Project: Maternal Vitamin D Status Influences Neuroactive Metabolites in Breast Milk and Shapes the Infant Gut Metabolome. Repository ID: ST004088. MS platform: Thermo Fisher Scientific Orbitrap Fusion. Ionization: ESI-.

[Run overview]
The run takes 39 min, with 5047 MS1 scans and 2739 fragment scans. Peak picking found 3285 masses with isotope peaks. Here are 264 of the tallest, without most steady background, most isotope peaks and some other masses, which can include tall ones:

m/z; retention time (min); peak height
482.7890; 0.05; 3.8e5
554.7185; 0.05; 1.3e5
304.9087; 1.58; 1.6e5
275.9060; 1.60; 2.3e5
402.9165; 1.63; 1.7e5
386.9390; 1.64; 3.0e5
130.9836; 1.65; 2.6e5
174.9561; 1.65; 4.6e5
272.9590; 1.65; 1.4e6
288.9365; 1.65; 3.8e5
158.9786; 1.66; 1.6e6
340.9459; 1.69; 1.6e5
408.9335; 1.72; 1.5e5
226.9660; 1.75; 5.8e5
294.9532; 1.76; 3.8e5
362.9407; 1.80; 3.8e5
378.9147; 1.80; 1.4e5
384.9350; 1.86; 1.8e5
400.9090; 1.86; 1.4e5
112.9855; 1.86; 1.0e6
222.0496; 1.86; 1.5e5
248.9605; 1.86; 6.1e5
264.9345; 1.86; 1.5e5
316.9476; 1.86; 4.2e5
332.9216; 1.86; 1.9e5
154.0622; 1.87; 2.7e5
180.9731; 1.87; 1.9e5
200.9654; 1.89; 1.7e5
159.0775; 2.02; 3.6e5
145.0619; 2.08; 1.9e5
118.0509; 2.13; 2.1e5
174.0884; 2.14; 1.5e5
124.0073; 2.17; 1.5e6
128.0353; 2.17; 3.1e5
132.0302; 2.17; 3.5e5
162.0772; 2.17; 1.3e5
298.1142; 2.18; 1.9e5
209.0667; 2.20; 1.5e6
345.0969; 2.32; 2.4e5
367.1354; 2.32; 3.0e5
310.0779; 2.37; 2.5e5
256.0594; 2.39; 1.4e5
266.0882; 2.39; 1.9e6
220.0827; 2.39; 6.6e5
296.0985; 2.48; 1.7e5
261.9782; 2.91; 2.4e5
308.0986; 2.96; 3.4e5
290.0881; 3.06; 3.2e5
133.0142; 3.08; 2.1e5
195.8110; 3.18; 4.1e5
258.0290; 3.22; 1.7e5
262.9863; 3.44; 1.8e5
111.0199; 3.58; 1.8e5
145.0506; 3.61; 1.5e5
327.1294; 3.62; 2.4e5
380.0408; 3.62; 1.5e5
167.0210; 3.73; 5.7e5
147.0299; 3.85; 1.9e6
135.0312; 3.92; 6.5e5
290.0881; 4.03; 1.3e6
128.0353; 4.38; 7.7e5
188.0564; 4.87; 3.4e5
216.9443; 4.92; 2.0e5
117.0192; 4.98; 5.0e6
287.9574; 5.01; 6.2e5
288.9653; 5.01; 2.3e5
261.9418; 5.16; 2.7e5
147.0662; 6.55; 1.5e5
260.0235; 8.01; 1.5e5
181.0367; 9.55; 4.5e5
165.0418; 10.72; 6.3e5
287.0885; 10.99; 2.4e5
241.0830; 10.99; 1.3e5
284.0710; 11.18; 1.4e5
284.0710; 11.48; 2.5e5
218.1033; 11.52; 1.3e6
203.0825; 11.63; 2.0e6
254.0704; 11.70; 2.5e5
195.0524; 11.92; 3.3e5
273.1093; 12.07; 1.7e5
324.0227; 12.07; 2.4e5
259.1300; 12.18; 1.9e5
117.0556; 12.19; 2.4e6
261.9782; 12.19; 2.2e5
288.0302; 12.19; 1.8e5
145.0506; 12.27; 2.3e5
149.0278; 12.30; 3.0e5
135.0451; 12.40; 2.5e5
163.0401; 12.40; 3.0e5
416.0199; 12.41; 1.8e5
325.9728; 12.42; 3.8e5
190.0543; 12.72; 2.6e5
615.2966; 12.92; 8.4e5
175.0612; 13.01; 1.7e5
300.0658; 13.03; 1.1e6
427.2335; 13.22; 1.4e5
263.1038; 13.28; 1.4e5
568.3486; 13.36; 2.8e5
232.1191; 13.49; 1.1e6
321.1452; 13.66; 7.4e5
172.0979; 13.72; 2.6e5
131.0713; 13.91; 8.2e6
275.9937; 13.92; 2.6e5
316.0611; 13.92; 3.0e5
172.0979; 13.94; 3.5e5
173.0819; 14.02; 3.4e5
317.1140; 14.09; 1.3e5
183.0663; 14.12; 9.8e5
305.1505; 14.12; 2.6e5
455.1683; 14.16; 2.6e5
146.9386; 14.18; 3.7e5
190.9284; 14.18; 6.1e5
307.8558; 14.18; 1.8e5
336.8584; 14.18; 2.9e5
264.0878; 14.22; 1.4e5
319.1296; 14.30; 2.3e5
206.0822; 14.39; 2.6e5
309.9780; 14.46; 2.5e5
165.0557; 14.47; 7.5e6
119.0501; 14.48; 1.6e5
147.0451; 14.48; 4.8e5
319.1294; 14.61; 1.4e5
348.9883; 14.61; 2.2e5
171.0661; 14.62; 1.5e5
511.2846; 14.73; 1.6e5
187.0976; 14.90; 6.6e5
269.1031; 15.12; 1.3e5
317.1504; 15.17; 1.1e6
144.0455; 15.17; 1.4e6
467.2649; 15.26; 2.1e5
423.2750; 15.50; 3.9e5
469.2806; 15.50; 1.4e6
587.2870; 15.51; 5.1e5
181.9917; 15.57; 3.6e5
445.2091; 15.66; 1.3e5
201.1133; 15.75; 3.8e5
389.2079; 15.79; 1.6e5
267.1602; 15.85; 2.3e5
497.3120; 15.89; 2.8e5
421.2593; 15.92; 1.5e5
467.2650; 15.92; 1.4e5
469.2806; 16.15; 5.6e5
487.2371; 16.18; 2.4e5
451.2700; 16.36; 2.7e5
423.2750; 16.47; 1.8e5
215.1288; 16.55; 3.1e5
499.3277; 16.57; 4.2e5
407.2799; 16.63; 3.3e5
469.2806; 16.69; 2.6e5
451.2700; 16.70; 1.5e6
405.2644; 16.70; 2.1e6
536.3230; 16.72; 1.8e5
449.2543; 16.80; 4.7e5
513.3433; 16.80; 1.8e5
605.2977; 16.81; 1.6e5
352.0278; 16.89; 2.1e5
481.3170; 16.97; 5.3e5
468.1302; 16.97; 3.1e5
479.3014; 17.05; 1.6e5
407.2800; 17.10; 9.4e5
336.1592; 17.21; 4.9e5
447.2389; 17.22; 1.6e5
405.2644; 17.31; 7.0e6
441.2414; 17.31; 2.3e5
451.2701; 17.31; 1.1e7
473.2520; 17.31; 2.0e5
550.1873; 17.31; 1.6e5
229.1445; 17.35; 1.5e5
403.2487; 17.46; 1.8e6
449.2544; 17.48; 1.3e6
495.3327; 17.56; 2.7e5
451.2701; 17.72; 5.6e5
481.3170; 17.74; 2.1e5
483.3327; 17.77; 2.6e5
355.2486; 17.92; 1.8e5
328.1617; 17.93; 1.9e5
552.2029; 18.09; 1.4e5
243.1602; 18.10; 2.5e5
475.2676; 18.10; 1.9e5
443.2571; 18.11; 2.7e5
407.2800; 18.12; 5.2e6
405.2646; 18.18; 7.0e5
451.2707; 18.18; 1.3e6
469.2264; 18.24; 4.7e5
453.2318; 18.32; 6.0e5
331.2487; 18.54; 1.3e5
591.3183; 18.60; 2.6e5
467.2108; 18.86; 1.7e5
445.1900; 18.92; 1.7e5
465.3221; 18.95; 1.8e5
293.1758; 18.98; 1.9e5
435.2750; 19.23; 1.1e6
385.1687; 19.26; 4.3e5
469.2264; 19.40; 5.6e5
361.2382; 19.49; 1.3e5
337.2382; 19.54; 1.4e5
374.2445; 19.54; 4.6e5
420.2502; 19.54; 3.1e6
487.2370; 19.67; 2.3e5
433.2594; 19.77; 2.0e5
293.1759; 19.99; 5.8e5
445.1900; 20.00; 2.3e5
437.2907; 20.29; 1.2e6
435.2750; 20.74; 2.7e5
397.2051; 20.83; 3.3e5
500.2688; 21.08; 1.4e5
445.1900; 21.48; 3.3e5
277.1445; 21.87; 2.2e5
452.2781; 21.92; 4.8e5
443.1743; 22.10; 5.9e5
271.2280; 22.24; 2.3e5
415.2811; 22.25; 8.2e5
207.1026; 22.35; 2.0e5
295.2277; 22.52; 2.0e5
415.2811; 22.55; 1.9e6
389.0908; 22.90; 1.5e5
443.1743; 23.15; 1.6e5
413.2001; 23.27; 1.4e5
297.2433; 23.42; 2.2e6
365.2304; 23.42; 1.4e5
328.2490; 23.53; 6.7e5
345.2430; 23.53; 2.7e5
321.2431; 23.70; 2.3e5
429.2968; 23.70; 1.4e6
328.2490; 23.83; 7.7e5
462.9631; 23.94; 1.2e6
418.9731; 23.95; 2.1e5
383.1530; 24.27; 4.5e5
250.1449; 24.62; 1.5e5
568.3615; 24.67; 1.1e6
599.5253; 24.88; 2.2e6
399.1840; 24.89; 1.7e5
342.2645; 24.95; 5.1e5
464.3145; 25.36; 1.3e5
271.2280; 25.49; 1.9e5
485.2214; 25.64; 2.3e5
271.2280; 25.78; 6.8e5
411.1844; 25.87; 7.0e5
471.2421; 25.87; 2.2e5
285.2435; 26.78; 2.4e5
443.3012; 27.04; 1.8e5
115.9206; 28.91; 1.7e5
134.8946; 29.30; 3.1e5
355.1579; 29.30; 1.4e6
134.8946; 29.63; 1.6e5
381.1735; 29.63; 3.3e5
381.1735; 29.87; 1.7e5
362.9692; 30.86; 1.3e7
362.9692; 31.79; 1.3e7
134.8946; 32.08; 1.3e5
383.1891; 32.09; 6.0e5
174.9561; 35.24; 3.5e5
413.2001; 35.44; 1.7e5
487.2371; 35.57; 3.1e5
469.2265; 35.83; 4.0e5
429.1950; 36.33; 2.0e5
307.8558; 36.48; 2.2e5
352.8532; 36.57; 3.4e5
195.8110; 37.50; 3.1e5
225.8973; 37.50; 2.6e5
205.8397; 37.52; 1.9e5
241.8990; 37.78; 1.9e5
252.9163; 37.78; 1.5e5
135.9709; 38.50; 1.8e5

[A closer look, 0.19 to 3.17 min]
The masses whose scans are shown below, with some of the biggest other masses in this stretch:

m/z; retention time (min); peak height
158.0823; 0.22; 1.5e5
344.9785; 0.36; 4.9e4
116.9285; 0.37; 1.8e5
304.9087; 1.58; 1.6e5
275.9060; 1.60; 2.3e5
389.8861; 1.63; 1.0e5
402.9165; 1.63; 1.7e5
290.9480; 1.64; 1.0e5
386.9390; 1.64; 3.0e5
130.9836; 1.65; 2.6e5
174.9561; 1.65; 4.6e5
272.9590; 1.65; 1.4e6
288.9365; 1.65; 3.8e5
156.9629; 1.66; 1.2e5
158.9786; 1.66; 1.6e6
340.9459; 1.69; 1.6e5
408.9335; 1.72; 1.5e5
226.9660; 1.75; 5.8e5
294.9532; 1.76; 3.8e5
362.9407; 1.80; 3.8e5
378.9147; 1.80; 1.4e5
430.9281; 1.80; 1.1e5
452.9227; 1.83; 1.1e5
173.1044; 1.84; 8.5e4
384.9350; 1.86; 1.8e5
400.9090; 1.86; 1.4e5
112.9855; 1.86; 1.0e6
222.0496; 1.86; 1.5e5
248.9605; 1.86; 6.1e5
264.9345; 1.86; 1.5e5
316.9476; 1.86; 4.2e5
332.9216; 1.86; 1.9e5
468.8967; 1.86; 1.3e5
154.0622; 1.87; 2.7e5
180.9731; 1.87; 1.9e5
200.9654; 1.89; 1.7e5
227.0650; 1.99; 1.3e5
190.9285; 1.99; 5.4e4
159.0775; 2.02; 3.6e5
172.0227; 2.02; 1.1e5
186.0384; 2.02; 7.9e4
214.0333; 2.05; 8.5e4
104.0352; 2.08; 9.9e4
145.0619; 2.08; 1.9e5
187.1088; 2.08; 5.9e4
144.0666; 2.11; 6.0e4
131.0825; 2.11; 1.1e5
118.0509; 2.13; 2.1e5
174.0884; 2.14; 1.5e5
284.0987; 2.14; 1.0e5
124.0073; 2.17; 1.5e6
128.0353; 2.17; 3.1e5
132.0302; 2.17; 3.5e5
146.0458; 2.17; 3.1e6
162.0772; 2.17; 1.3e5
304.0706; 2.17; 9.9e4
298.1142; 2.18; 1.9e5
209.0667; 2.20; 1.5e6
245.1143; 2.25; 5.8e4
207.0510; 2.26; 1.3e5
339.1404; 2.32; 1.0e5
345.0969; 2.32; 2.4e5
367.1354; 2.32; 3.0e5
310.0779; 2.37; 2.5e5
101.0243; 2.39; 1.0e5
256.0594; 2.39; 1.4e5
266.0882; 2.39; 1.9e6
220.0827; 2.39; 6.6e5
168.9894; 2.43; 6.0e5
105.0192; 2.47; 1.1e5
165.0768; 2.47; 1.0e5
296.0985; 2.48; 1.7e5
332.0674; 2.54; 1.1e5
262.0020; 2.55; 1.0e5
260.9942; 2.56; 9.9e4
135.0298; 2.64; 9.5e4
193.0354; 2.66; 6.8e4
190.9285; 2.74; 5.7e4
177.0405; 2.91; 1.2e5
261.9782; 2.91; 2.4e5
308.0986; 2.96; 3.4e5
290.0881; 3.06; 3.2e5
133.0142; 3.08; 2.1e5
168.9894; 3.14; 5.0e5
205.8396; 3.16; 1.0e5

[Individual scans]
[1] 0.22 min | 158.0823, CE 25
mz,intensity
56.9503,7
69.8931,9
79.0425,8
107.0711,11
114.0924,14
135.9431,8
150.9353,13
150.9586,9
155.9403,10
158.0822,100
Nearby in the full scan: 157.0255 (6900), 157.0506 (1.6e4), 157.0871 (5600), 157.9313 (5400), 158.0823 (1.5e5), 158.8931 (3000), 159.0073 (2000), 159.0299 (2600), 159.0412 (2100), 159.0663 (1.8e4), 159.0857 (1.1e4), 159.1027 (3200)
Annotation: Ion formula probably C7H12NO3-.

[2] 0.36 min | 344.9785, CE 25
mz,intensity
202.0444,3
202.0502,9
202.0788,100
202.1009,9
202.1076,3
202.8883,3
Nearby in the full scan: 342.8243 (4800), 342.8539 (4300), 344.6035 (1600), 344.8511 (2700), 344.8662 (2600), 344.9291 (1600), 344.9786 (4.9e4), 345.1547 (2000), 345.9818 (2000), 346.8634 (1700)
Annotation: Ranked ion formulas (unconfirmed): C16H11BrClN2-, score 0.20.

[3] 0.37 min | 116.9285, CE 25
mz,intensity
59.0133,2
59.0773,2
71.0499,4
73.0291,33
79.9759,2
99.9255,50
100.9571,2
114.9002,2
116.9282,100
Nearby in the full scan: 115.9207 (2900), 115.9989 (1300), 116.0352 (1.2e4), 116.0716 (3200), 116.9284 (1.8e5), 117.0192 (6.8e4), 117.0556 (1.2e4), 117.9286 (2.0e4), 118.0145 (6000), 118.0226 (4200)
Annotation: Unknown.

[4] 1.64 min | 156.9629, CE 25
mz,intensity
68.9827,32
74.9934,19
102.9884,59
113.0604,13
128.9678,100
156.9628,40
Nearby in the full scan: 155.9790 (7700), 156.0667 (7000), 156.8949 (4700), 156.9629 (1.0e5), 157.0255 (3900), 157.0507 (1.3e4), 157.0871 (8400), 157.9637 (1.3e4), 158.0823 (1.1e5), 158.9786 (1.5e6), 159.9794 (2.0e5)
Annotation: Reads as inorganic or metal-containing ion.

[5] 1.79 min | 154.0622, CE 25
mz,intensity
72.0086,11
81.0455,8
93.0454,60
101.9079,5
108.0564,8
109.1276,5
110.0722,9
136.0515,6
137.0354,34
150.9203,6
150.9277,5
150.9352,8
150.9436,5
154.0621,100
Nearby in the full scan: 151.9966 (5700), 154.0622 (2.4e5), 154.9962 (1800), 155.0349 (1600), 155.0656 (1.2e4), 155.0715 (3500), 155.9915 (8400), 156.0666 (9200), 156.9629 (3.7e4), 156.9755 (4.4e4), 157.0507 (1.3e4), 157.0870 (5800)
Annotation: Formula C6H9N3O2, ion [M-H]-. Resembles histidine (NC(Cc1cnc[nH]1)C(=O)O) but not peak for peak; possibly an isomer. Compound class: Organic acids and derivatives / Carboxylic acids and derivatives.
Peaks:
- 154.0621 = C6H8N3O2- precursor
- 137.0354 = C6H5N2O2-
- 136.0515 = C6H6N3O-
- 110.0722 = C5H8N3-
- 108.0564 = C5H6N3-
- 93.0454 = C5H5N2-
- 81.0455 = C4H5N2-
- 72.0086 = C2H2NO2-

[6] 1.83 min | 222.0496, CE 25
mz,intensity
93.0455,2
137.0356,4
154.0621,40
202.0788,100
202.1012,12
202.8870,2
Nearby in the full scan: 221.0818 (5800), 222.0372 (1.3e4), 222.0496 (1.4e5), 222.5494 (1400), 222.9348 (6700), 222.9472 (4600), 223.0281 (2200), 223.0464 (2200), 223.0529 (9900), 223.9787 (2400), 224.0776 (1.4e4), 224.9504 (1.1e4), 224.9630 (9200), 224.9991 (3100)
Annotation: Elutes with scan 5, and together they fit one molecule, C6H9N3O2, as [M-H]- there and [M-H+HCOONa]- here. That would make the ion C7H9N3NaO4-.

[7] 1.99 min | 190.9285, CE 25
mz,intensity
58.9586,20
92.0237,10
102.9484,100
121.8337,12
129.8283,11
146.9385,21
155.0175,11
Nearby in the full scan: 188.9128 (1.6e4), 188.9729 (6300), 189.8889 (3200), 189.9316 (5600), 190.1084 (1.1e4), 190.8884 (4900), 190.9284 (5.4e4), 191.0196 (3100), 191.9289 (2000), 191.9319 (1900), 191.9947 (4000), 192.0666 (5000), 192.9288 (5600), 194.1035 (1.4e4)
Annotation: Reads as inorganic or metal-containing ion.

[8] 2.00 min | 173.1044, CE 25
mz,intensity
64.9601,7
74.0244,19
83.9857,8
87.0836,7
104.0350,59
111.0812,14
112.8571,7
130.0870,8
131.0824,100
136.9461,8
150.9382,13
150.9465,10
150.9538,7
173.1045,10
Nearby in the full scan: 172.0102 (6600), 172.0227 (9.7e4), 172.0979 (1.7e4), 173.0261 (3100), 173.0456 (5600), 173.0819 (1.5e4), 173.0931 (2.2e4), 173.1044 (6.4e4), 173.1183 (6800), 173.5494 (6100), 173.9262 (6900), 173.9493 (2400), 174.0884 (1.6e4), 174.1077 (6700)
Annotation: Likely formula C6H14N4O2 ([M-H]-, ion C6H13N4O2-). This scan alone may not settle the call.
Structure candidates for C6H14N4O2 [M-H]-, most likely first:
- Arginine, NC(N)=NCCCC(N)C(=O)O: 0.14
- not listed: 0.86
Peaks:
- 173.1045 = C6H13N4O2- precursor
- 131.0824 = C5H11N2O2-
- 74.0244 = C2H4NO2-

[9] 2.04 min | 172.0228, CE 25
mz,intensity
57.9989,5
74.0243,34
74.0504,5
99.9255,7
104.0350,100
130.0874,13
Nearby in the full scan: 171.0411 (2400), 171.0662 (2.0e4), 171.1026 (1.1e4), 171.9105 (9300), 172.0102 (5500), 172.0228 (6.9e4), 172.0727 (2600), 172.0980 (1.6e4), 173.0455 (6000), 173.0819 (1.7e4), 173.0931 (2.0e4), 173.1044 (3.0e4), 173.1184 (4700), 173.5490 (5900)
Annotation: [M-H+HCOONa]- of C3H7NO3; best candidate, uncertain: SERINE, NC(CO)C(=O)O. This ion alone may not settle the call.
Peaks:
- 104.0350 = C3H6NO3-
- 74.0243 = C2H4NO2-

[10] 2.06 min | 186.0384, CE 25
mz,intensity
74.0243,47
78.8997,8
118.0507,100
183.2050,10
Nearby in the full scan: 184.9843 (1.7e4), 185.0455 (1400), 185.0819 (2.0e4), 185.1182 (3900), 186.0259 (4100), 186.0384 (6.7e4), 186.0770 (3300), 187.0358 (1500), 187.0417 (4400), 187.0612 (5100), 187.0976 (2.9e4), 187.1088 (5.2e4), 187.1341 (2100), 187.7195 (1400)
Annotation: Comes out with scan 9, and together they fit one molecule, C3H7NO3, as [M-H+HCOONa]- there and [M-H+CH3COONa]- here. The ion is then C5H9NNaO5-.
Peaks:
- 118.0507 = C4H8NO3-
- 74.0243 = C2H4NO2-

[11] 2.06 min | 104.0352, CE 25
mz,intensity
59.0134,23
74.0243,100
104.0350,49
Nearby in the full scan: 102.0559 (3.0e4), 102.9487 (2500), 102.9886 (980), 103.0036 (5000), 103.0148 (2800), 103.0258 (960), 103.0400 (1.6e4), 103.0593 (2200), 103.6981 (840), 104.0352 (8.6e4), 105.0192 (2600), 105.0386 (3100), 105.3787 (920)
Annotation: [M-H]- of C3H7NO3; best candidate, uncertain: SERINE, NC(CO)C(=O)O.
Structure candidates for C3H7NO3 [M-H]-, most likely first:
- SERINE, NC(CO)C(=O)O: 0.66
- 2,3-dihydroxypropanamide, NC(=O)C(O)CO: 0.08
- not listed: 0.26
Peaks:
- 104.0350 = C3H6NO3- precursor
- 74.0243 = C2H4NO2-
- 59.0134 = C2H3O2-

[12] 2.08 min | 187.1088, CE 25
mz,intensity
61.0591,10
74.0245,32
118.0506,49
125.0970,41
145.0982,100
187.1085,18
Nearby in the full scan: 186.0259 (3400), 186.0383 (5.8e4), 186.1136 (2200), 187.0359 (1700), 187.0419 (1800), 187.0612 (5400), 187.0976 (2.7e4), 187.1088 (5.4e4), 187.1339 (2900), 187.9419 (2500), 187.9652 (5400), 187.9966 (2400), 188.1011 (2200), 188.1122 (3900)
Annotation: Likely formula C8H16N2O3 ([M-H]-, ion C8H15N2O3-). Likely class: Carboxylic acids and derivatives.
Structure candidates for C8H16N2O3 [M-H]-, most likely first:
- N-alpha-acetyllysine, CC(=O)NC(CCCCN)C(=O)O: 0.43
- not listed: 0.57
Peaks:
- 187.1085 = C8H15N2O3- precursor
- 145.0982 = C6H13N2O2-
- 118.0506 = C4H8NO3-
- 74.0245 = C2H4NO2-

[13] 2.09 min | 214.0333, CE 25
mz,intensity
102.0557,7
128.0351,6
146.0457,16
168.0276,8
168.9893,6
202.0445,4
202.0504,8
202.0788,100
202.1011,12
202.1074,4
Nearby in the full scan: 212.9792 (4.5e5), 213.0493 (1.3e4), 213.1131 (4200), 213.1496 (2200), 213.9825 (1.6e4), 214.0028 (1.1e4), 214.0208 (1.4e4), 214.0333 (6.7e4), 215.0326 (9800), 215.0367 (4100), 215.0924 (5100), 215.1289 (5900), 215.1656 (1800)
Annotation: The ion is C6H9NNaO6-. This ion alone may not settle the call. Some main peaks are unassigned, so the spectrum may be mixed.

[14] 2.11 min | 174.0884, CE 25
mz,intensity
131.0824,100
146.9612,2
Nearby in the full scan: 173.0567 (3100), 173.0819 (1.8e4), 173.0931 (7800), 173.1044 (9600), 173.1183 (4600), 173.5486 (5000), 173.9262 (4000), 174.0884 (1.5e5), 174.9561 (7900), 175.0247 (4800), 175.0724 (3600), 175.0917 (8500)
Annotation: Likely formula C6H13N3O3 ([M-H]-, ion C6H12N3O3-). Likely class: Carboxylic acids and derivatives.
Structure candidates for C6H13N3O3 [M-H]-, most likely first:
- Citrulline, NC(=O)NCCCC(N)C(=O)O: 0.34
- 5-amino-2-(carbamoylamino)pentanoic acid, NCCCC(NC(N)=O)C(=O)O: 0.03
- not listed: 0.63
Peaks:
- 131.0824 = C5H11N2O2-

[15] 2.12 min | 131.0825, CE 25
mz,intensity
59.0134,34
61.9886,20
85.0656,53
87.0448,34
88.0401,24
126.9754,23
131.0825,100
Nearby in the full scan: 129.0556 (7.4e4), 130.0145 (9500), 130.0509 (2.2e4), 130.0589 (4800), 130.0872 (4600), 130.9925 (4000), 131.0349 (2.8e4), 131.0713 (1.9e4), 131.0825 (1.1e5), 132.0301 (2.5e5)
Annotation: Elutes with scan 14, whose fragments include this mass, so it may be a piece formed before the scan. Going by this scan only: The ion is C5H11N2O2-.

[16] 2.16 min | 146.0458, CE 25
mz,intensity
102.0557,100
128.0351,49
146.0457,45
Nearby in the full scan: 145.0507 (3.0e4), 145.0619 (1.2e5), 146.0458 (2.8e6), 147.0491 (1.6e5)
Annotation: The ion is C5H8NO4-.
Peaks:
- 146.0457 = C5H8NO4- precursor
- 128.0351 = C5H6NO3-
- 102.0557 = C4H8NO2-

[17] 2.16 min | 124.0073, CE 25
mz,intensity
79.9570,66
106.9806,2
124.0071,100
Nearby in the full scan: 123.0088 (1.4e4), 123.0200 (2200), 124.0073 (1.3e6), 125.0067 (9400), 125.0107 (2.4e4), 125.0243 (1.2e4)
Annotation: Best structure, with high confidence: Taurine, NCCS(=O)(=O)O (C2H7NO3S, [M-H]-). Likely class: Organic sulfonic acids and derivatives.
Structure candidates for C2H7NO3S [M-H]-, most likely first:
- Taurine, NCCS(=O)(=O)O: 0.93
- not listed: 0.07

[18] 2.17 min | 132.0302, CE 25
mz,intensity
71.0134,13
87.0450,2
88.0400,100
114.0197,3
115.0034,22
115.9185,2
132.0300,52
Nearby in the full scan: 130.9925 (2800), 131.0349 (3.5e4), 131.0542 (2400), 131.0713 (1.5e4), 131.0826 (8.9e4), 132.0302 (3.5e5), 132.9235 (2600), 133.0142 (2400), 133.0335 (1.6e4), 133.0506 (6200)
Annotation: Best structure, with high confidence: Aspartic acid, NC(CC(=O)O)C(=O)O (C4H7NO4, [M-H]-).
Structure candidates for C4H7NO4 [M-H]-, most likely first:
- Aspartic acid, NC(CC(=O)O)C(=O)O: 0.97
- not listed: 0.03
Peaks:
- 132.0300 = C4H6NO4- precursor
- 115.0034 = C4H3O4-
- 88.0400 = C3H6NO2-
- 71.0134 = C3H3O2-

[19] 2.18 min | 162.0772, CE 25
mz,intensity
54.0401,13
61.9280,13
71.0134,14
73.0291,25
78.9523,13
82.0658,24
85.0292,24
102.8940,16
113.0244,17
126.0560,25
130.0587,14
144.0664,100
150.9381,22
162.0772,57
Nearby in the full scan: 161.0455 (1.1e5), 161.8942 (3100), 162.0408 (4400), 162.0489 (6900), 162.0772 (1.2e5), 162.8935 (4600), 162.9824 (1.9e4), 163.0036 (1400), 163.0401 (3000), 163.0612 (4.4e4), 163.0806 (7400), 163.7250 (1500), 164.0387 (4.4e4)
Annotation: Likely formula C6H13NO4 ([M-H]-, ion C6H12NO4-).
Structure candidates for C6H13NO4 [M-H]-, most likely first:
- Bicine, O=C(O)CN(CCO)CCO: 0.34
- 2-amino-5,6-dihydroxyhexanoic acid, NC(CCC(O)CO)C(=O)O: 0.09
- not listed: 0.57
Peaks:
- 162.0772 = C6H12NO4- precursor
- 144.0664 = C6H10NO3-
- 126.0560 = C6H8NO2-
- 113.0244 = C5H5O3-
- 85.0292 = C4H5O2-
- 82.0658 = C5H8N-
- 73.0291 = C3H5O2-
- 71.0134 = C3H3O2-

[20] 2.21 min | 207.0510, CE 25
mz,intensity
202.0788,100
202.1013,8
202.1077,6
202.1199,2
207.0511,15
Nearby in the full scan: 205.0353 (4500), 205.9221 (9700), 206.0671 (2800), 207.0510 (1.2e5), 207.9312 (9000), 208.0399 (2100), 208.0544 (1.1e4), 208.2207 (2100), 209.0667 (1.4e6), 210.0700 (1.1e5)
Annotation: The ion is C7H11O7-. This ion alone may not settle the call. Some main peaks are unassigned, so the spectrum may be mixed.

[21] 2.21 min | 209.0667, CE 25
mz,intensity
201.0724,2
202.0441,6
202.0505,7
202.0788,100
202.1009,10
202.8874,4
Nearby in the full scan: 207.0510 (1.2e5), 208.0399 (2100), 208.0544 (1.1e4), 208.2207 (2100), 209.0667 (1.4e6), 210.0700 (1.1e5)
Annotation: The ion is C7H13O7-. Some main peaks are unassigned, so the spectrum may be mixed.

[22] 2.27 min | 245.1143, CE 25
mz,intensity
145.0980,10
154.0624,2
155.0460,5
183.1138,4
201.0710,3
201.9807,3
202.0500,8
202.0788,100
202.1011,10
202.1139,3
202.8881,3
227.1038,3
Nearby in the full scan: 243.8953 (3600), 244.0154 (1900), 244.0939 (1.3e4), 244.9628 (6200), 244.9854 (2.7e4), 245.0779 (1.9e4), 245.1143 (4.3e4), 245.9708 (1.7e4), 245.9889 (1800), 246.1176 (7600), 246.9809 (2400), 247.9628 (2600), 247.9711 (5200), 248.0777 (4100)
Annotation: Unknown. The spectrum may be mixed.

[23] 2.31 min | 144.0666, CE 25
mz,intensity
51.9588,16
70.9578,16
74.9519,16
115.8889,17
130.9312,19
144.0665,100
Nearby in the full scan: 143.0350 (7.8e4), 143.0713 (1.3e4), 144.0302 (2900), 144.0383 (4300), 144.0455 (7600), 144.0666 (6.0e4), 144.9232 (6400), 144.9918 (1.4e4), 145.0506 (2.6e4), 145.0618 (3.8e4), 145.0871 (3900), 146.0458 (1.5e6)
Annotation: The ion is C6H10NO3-.

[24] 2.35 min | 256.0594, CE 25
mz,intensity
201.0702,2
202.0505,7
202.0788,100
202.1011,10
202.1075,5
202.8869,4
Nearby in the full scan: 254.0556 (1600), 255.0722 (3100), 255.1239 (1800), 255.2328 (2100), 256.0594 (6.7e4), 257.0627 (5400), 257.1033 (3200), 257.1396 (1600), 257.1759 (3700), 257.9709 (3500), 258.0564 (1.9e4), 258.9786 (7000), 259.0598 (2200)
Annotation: The ion is C8H15ClNO6-. This ion alone may not settle the call. Some main peaks are unassigned, so the spectrum may be mixed.

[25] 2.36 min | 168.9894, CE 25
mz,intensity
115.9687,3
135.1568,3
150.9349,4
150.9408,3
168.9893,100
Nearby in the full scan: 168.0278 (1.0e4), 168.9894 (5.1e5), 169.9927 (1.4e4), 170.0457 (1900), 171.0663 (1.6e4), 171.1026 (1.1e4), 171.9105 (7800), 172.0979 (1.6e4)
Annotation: Reads as inorganic or metal-containing ion.

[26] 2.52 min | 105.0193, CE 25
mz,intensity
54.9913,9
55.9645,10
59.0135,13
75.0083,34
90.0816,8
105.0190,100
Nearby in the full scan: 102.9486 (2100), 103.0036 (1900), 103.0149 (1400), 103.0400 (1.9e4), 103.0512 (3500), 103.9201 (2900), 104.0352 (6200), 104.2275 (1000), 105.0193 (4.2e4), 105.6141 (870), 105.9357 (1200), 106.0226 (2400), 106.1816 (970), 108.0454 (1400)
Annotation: The ion is C3H5O4-. Likely class: Organooxygen compounds.
Peaks:
- 105.0190 = C3H5O4- precursor
- 75.0083 = C2H3O3-
- 59.0135 = C2H3O2-

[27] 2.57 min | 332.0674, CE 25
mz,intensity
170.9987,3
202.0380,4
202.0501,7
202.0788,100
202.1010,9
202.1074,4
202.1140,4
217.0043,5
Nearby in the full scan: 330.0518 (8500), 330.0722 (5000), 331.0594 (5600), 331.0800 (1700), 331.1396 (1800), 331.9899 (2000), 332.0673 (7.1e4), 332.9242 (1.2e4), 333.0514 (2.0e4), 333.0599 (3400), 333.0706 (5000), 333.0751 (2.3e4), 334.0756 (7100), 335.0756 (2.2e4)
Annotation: Ranked ion formulas (unconfirmed): C18H10N3O4-, score 0.57. If right, neutral C18H11N3O4, [M-H]-.

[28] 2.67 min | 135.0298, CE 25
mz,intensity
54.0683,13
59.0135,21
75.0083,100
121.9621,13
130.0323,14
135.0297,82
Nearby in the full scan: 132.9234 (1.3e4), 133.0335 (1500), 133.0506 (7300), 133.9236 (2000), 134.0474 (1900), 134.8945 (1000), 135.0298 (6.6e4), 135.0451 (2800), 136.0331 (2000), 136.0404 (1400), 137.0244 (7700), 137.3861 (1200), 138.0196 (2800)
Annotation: The ion is C4H7O5-. Likely class: Organooxygen compounds.
Peaks:
- 135.0297 = C4H7O5- precursor
- 75.0083 = C2H3O3-
- 59.0135 = C2H3O2-

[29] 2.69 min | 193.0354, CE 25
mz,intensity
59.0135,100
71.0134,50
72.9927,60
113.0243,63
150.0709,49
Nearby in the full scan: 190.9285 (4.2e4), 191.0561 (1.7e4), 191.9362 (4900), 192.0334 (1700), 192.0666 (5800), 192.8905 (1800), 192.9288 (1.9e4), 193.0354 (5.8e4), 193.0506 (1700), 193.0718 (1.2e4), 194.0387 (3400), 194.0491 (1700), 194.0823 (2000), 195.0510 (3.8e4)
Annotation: Likely formula C6H10O7 ([M-H]-, ion C6H9O7-).
Peaks:
- 113.0243 = C5H5O3-
- 72.9927 = C2HO3-
- 71.0134 = C3H3O2-
- 59.0135 = C2H3O2-

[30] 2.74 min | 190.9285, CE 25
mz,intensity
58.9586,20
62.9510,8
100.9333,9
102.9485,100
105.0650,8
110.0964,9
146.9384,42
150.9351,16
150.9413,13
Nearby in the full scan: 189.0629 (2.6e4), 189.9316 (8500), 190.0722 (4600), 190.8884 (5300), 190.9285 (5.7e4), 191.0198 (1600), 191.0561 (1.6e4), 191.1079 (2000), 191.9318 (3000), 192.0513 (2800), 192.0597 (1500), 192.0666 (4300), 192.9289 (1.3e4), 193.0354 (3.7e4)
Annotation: Reads as inorganic or metal-containing ion.

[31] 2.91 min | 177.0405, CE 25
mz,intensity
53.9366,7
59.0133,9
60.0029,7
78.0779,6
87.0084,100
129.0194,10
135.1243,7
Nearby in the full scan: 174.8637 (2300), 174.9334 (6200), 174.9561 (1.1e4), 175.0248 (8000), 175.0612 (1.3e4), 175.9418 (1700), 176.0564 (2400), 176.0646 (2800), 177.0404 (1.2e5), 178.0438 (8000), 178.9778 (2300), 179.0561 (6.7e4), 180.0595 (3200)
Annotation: The ion is C6H9O6-.
Peaks:
- 129.0194 = C5H5O4-
- 87.0084 = C3H3O3-
- 59.0133 = C2H3O2-

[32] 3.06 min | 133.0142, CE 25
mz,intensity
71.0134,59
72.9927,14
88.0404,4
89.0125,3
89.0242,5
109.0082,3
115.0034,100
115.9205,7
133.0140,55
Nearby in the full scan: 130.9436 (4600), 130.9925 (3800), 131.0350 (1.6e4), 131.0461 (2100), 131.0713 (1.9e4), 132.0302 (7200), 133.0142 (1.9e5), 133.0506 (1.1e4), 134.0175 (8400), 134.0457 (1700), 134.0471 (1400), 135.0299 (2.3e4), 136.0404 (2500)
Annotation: The ion is C4H5O5-. Likely class: Hydroxy acids and derivatives.
Peaks:
- 133.0140 = C4H5O5- precursor
- 115.0034 = C4H3O4-
- 89.0242 = C3H5O3-
- 72.9927 = C2HO3-
- 71.0134 = C3H3O2-

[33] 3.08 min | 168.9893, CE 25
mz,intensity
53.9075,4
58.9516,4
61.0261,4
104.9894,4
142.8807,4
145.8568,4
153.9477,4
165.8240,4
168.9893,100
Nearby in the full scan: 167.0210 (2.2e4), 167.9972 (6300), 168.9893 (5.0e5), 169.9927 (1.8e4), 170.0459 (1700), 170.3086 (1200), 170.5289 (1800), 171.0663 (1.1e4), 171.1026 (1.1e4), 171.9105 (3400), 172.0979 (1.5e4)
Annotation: Reads as inorganic or metal-containing ion.

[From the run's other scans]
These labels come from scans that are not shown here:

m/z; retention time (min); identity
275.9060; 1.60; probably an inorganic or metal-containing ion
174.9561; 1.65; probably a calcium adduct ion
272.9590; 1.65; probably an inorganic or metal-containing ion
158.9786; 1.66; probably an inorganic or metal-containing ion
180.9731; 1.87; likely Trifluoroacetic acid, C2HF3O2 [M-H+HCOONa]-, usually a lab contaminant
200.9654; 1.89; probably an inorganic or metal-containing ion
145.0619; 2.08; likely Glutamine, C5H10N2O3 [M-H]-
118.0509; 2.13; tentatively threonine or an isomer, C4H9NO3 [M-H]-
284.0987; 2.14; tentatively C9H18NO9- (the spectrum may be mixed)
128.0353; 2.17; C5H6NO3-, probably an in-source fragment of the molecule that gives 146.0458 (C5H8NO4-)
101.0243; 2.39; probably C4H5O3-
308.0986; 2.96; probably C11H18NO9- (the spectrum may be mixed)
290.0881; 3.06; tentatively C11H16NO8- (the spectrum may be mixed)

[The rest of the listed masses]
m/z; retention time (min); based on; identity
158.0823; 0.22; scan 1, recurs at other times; tentatively C7H12NO3- (perhaps background, or a peak's tail)
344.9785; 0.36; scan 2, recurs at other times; unknown (perhaps background, or a peak's tail)
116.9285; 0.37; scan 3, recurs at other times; unknown (perhaps background, or a peak's tail)
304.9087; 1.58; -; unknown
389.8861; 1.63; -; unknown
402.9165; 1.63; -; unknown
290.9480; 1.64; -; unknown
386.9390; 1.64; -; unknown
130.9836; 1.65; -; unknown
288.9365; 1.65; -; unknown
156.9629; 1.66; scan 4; probably an inorganic or metal-containing ion
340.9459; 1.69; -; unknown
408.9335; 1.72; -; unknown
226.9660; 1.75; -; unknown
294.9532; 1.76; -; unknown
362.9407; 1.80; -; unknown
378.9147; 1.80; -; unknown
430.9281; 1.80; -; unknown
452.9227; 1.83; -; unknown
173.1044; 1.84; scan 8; probably C6H14N4O2 [M-H]-
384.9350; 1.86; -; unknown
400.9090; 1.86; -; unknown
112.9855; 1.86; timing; probably [M-H]- of the molecule that gives 180.9731 (likely Trifluoroacetic acid), usually a lab contaminant
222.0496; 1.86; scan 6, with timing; probably [M-H+HCOONa]- of the molecule that gives 154.0622 (tentatively histidine or an isomer)
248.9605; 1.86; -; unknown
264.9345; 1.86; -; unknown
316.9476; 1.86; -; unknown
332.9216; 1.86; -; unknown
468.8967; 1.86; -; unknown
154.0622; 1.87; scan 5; tentatively histidine or an isomer, C6H9N3O2 [M-H]-
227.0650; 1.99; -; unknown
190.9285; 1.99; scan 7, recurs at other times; probably an inorganic or metal-containing ion (perhaps background, or a peak's tail)
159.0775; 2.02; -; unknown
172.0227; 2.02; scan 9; tentatively SERINE, C3H7NO3 [M-H+HCOONa]-
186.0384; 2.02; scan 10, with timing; probably [M-H+CH3COONa]- of the molecule that gives 172.0227 (tentatively SERINE)
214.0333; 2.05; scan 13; probably C6H9NNaO6- (the spectrum may be mixed)
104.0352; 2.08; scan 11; tentatively SERINE, C3H7NO3 [M-H]-
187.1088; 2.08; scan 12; probably C8H16N2O3 [M-H]-
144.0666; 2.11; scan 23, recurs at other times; probably C6H10NO3- (perhaps background, or a peak's tail)
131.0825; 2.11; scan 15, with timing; C5H11N2O2-, probably an in-source fragment of the molecule that gives 174.0884 (C6H13N3O3)
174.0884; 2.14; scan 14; probably C6H13N3O3 [M-H]-
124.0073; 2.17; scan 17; Taurine, C2H7NO3S [M-H]-
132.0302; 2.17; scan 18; Aspartic acid, C4H7NO4 [M-H]-
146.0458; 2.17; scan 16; C5H8NO4-
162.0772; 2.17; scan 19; probably C6H13NO4 [M-H]-
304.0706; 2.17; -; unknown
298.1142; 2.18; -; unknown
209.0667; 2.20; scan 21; probably C7H13O7- (the spectrum may be mixed)
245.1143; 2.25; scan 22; unknown
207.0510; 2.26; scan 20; probably C7H11O7- (the spectrum may be mixed)
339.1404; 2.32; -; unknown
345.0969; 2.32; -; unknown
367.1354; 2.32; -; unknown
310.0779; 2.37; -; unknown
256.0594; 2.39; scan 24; probably C8H15ClNO6- (the spectrum may be mixed), which with 220.0827 and 266.0882 fits [M+Cl]- of C8H15NO6
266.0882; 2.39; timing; probably [M+HCOO]- of the molecule that gives 256.0594 (C8H15NO6)
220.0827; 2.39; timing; probably [M-H]- of the molecule that gives 256.0594 (C8H15NO6)
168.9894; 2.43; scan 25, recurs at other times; probably an inorganic or metal-containing ion (perhaps background, or a peak's tail)
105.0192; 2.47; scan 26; C3H5O4-
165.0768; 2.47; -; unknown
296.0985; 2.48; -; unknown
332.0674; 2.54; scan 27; unknown
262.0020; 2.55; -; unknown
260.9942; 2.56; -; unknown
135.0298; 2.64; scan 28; C4H7O5-
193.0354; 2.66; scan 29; probably C6H10O7 [M-H]-
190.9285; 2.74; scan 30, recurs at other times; probably an inorganic or metal-containing ion (perhaps background, or a peak's tail)
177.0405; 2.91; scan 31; C6H9O6-
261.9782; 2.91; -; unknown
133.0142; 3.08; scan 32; C4H5O5-
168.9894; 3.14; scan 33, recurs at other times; probably an inorganic or metal-containing ion (perhaps background, or a peak's tail)
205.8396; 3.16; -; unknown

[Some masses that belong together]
- At 1.87 min, 2 masses probably come from one molecule, likely Trifluoroacetic acid (C2HF3O2), usually a lab contaminant: 180.9731 [M-H+HCOONa]- and 112.9855 [M-H]-.
- At 1.87 min, 2 masses probably come from one molecule, tentatively histidine or an isomer (C6H9N3O2): 154.0622 [M-H]- and 222.0496 [M-H+HCOONa]-.
- At 2.02 min, 2 masses probably come from one molecule, tentatively SERINE (C3H7NO3): 172.0227 [M-H+HCOONa]- and 186.0384 [M-H+CH3COONa]-.
- At 2.14 min, 2 masses probably come from one molecule, C6H13N3O3: 174.0884 [M-H]- and 131.0825 fragment.
- At 2.39 min, 3 masses probably come from one molecule, C8H15NO6: 256.0594 [M+Cl]-, 220.0827 [M-H]- and 266.0882 [M+HCOO]-.